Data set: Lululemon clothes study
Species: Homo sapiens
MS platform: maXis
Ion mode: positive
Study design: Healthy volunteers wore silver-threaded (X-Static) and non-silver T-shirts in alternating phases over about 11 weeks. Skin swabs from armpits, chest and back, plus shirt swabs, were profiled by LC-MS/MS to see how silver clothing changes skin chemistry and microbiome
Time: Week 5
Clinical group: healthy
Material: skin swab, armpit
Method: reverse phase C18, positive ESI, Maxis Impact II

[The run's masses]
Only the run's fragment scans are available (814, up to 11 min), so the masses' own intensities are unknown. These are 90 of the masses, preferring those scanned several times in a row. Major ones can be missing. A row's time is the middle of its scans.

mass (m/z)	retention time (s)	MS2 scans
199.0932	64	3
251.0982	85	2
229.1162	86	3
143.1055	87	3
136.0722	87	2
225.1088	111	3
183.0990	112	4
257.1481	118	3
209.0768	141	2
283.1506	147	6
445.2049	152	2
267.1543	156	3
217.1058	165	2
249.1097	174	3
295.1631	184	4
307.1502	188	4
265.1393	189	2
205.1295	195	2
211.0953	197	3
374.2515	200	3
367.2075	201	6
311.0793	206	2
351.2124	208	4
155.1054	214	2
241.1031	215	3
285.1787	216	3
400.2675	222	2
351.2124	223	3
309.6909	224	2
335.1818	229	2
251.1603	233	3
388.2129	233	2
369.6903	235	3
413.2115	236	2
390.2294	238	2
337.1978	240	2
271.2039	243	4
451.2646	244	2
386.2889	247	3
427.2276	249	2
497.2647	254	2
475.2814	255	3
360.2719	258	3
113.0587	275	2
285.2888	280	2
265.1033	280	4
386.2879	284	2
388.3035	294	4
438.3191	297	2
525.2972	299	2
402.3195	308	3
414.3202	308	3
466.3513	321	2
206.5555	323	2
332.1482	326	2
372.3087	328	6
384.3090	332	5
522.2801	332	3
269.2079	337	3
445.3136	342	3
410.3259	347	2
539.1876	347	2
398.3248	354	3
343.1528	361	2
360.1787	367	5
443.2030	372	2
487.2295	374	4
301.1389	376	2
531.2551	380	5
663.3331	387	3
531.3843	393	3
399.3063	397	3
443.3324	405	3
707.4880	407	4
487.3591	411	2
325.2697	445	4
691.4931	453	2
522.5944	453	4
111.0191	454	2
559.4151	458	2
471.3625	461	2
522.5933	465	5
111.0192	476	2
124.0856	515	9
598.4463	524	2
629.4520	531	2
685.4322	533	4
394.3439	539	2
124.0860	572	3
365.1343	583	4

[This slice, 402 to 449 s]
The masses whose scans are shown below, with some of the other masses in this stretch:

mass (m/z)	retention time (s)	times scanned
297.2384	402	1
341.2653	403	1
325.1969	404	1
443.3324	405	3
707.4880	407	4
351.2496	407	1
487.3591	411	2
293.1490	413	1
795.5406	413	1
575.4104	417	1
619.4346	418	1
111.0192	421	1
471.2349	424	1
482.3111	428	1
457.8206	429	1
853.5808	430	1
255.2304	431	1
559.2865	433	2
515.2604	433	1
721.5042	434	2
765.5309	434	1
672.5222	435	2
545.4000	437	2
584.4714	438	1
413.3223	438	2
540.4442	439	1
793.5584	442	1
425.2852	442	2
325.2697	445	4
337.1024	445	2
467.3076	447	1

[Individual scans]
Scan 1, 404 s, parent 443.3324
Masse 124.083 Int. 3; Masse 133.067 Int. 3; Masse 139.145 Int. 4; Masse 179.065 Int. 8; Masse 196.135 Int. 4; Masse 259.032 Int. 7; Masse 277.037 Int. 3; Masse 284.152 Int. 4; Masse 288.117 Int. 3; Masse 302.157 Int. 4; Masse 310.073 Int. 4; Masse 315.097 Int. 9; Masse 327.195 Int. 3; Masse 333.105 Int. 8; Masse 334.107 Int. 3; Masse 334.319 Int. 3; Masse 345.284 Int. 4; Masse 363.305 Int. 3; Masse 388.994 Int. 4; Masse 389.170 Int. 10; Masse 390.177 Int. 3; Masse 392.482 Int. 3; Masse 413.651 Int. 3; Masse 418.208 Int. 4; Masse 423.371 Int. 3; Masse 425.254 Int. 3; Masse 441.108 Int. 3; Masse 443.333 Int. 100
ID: Ion formula probably C23H48NaO6+. Another ion of the same compound would help confirm this.

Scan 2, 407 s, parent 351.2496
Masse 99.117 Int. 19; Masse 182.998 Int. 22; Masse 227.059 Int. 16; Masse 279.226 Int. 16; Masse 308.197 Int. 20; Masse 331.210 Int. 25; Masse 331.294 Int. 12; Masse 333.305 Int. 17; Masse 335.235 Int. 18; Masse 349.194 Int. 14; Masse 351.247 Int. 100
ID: Ion formula probably C19H36NaO4+. Another ion of the same compound would help confirm this.

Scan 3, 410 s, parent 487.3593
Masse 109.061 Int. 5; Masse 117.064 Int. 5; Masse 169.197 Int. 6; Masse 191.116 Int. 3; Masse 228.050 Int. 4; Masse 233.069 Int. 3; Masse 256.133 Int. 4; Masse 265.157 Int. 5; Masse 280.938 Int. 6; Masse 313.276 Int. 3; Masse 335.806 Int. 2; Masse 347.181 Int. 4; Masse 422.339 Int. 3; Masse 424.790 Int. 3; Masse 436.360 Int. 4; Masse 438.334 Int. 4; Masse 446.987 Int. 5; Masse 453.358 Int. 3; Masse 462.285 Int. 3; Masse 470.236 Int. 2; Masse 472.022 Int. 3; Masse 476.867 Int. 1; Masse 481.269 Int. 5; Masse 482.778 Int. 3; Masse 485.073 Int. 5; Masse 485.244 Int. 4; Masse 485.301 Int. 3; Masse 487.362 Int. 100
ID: The ion is C25H52NaO7+. Another ion of the same compound would help confirm this.

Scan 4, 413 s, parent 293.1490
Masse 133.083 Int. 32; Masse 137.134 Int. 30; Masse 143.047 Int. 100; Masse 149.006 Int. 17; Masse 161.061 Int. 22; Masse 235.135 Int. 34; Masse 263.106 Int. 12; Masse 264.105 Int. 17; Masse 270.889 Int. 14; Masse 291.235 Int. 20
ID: Ion formula probably C18H22NaO2+. Another ion of the same compound would help confirm this. (p = 0.80).
Assigned peaks: 263.106 = C16H16NaO2+ (loss of C2H6); 161.061 = C10H9O2+; 143.047 = C8H8NaO+; 137.134 = C10H17+

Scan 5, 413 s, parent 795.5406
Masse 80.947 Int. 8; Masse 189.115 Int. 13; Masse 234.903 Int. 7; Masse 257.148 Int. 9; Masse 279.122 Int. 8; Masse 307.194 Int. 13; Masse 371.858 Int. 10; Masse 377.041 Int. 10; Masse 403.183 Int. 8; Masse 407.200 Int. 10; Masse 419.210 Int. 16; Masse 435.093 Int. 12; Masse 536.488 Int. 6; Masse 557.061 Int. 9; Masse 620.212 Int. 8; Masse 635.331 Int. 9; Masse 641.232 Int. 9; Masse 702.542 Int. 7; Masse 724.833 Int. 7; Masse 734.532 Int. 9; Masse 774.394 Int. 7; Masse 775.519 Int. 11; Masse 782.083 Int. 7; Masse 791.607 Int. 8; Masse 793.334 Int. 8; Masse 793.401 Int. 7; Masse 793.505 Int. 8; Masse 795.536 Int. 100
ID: Ion formula probably C39H80NaO14+. This scan alone may not settle the call.

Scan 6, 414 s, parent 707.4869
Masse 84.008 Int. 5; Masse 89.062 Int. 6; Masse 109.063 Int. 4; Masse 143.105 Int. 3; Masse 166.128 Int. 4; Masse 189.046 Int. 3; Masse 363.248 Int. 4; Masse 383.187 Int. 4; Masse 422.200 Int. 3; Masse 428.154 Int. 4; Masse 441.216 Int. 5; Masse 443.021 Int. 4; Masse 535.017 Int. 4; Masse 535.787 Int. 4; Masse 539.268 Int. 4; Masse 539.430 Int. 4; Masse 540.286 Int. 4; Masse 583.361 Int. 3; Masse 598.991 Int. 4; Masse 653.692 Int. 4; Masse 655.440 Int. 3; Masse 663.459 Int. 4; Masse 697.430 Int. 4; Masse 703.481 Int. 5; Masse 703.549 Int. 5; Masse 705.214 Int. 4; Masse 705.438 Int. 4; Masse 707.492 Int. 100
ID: Ion formula probably C35H72NaO12+. Another ion of the same compound would help confirm this.

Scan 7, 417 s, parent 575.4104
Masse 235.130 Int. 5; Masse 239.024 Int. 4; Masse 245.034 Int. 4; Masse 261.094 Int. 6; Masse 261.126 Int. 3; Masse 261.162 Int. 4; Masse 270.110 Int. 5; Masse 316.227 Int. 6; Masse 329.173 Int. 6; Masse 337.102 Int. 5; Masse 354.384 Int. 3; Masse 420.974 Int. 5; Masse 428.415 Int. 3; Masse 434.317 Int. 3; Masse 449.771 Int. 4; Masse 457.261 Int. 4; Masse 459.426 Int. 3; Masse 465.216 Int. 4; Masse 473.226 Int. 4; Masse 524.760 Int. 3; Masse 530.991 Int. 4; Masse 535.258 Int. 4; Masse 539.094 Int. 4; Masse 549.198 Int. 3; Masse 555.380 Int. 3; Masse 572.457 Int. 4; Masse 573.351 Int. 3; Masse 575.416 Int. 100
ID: The ion is C29H60NaO9+. Another ion of the same compound would help confirm this.

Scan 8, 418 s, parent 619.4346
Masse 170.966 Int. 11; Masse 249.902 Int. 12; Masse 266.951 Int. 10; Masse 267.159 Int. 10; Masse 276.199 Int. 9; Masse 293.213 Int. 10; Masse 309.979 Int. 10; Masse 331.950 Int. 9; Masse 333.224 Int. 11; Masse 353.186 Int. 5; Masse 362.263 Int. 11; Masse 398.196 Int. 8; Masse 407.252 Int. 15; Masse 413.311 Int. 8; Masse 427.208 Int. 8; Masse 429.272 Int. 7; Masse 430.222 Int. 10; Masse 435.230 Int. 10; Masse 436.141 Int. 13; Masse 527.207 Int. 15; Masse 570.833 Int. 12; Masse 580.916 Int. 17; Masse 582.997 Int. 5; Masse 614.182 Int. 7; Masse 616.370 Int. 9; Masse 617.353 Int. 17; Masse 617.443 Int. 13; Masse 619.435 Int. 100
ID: Ion formula probably C31H64NaO10+. Another ion of the same compound would help confirm this. Some main peaks are unassigned, so the spectrum may be mixed.

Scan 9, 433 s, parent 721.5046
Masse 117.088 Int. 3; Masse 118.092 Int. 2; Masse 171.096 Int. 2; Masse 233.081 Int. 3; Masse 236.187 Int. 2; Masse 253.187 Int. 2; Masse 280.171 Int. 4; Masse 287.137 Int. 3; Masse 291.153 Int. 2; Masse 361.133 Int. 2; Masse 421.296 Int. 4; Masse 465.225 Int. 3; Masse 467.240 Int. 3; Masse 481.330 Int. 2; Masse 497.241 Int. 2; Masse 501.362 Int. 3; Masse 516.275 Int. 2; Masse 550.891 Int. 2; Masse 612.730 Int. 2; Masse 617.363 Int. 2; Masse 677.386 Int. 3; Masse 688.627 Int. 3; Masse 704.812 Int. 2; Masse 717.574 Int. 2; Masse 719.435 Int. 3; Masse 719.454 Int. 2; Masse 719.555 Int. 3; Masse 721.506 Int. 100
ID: Ion formula probably C36H74NaO12+. Another ion of the same compound would help confirm this.

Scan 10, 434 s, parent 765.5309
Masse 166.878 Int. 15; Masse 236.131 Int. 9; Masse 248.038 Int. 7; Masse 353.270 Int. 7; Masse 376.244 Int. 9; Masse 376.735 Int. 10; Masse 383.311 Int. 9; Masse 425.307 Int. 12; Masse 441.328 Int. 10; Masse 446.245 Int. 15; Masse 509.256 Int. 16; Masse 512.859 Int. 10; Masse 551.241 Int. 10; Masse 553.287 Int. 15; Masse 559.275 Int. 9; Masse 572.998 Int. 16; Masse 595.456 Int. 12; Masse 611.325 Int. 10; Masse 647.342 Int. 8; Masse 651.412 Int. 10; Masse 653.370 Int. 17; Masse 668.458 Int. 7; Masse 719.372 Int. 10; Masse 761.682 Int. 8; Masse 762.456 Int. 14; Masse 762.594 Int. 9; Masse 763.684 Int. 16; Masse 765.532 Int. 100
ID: Ion formula probably C38H78NaO13+. Another ion of the same compound would help confirm this.

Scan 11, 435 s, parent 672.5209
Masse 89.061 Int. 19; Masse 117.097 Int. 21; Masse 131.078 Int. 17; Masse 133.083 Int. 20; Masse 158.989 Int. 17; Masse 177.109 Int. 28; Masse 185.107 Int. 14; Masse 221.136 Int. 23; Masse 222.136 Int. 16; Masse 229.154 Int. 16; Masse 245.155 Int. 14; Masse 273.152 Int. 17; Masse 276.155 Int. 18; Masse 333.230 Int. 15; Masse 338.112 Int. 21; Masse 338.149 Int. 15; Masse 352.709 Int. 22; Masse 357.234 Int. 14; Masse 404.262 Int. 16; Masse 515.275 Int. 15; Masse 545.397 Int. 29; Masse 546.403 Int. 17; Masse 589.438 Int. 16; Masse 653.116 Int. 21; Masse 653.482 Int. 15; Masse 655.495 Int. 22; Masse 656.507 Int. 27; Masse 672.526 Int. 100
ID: Ion formula probably C34H74NO11+. This scan alone may not settle the call.

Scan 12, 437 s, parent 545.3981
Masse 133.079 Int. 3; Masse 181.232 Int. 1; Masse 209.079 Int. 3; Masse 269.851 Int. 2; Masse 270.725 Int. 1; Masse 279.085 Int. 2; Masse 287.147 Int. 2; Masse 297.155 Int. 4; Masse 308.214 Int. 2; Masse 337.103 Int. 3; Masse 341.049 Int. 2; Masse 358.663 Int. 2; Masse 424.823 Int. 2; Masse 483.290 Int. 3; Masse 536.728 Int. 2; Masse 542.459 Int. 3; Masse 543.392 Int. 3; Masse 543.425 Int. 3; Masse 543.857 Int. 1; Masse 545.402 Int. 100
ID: Ion formula probably C28H58NaO8+. Another ion of the same compound would help confirm this.

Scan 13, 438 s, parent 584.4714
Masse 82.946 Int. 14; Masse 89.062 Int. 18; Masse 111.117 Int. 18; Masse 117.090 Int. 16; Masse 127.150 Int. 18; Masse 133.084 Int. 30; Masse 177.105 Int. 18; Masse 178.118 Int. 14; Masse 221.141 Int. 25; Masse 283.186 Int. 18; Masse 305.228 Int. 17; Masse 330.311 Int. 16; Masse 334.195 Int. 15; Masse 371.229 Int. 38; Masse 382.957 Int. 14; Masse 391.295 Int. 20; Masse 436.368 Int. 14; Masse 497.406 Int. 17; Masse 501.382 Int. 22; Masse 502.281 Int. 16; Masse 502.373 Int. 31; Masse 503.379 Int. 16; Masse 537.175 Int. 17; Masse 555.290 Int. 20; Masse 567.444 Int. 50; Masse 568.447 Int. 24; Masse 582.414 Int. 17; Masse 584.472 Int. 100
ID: Ion formula probably C30H66NO9+. This scan alone may not settle the call.

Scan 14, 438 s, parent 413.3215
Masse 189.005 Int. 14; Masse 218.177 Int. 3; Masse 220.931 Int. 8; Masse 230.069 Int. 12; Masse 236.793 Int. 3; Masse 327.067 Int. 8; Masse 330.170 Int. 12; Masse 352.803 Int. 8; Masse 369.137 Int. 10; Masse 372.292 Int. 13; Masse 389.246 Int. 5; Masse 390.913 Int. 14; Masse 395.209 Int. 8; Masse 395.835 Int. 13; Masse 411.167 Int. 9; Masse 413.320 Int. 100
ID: Ion formula probably C22H46NaO5+. Another ion of the same compound would help confirm this.

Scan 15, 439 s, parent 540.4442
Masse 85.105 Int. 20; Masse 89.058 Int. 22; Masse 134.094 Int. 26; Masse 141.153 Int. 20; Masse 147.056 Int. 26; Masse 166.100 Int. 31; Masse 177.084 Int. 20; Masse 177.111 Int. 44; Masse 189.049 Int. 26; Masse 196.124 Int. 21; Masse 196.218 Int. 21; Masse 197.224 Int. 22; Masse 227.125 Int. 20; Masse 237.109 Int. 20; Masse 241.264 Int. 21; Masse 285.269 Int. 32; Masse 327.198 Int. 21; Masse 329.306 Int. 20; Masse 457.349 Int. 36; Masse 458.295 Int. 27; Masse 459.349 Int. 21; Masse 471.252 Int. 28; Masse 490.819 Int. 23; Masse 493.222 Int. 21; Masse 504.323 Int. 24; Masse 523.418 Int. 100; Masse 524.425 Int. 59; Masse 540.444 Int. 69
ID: Ion formula probably C28H62NO8+. This scan alone may not settle the call.

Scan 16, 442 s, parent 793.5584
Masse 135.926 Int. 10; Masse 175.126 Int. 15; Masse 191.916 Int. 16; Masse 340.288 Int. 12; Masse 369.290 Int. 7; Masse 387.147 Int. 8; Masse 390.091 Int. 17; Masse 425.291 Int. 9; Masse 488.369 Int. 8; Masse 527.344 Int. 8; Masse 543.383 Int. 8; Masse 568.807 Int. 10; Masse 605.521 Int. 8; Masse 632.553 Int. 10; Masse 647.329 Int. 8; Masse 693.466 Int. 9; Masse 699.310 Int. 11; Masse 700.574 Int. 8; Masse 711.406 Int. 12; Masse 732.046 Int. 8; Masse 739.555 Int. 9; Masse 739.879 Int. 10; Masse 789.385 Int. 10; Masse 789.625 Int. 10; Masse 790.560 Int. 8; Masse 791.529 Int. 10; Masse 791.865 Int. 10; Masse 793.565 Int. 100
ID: The ion is C40H82NaO13+. Another ion of the same compound would help confirm this.

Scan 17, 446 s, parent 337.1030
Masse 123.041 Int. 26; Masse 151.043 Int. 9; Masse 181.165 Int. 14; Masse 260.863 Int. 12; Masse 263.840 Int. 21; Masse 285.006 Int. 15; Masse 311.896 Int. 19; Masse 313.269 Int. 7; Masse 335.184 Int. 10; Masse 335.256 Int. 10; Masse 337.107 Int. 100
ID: The ion is C18H18NaO5+. Another ion of the same compound would help confirm this.

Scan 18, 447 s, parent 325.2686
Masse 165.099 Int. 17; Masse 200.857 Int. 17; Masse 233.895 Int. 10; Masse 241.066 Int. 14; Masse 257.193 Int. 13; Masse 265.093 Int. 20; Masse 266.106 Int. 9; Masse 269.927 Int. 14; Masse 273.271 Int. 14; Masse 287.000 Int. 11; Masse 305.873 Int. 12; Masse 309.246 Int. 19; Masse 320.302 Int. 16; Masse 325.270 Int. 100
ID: Ion formula probably C18H38NaO3+. Another ion of the same compound would help confirm this. Some main peaks are unassigned, so the spectrum may be mixed.

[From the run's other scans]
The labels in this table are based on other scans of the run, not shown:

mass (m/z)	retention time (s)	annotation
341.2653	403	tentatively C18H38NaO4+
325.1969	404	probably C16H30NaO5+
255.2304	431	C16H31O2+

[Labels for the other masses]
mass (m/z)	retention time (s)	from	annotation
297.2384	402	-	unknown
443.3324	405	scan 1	tentatively C23H48NaO6+, in a PEG-type series, so probably a contaminant
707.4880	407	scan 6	tentatively C35H72NaO12+
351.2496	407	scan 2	tentatively C19H36NaO4+
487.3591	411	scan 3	probably C25H52NaO7+, in a PEG-type series, so probably a contaminant
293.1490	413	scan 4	tentatively C18H22NaO2+
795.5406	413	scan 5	tentatively C39H80NaO14+
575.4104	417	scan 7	probably C29H60NaO9+
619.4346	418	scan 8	tentatively C31H64NaO10+ (the spectrum may be mixed)
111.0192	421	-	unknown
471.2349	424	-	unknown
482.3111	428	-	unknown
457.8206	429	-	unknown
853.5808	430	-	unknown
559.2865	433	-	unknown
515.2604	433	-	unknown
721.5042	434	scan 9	tentatively C36H74NaO12+
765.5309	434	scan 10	tentatively C38H78NaO13+
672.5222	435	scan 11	tentatively C34H74NO11+
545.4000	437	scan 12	tentatively C28H58NaO8+
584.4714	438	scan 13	tentatively C30H66NO9+
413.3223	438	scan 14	tentatively C22H46NaO5+
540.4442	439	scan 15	tentatively C28H62NO8+
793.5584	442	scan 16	probably C40H82NaO13+
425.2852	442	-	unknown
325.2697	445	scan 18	tentatively C18H38NaO3+ (the spectrum may be mixed)
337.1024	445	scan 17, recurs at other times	probably C18H18NaO5+ (perhaps background, or a peak's tail)
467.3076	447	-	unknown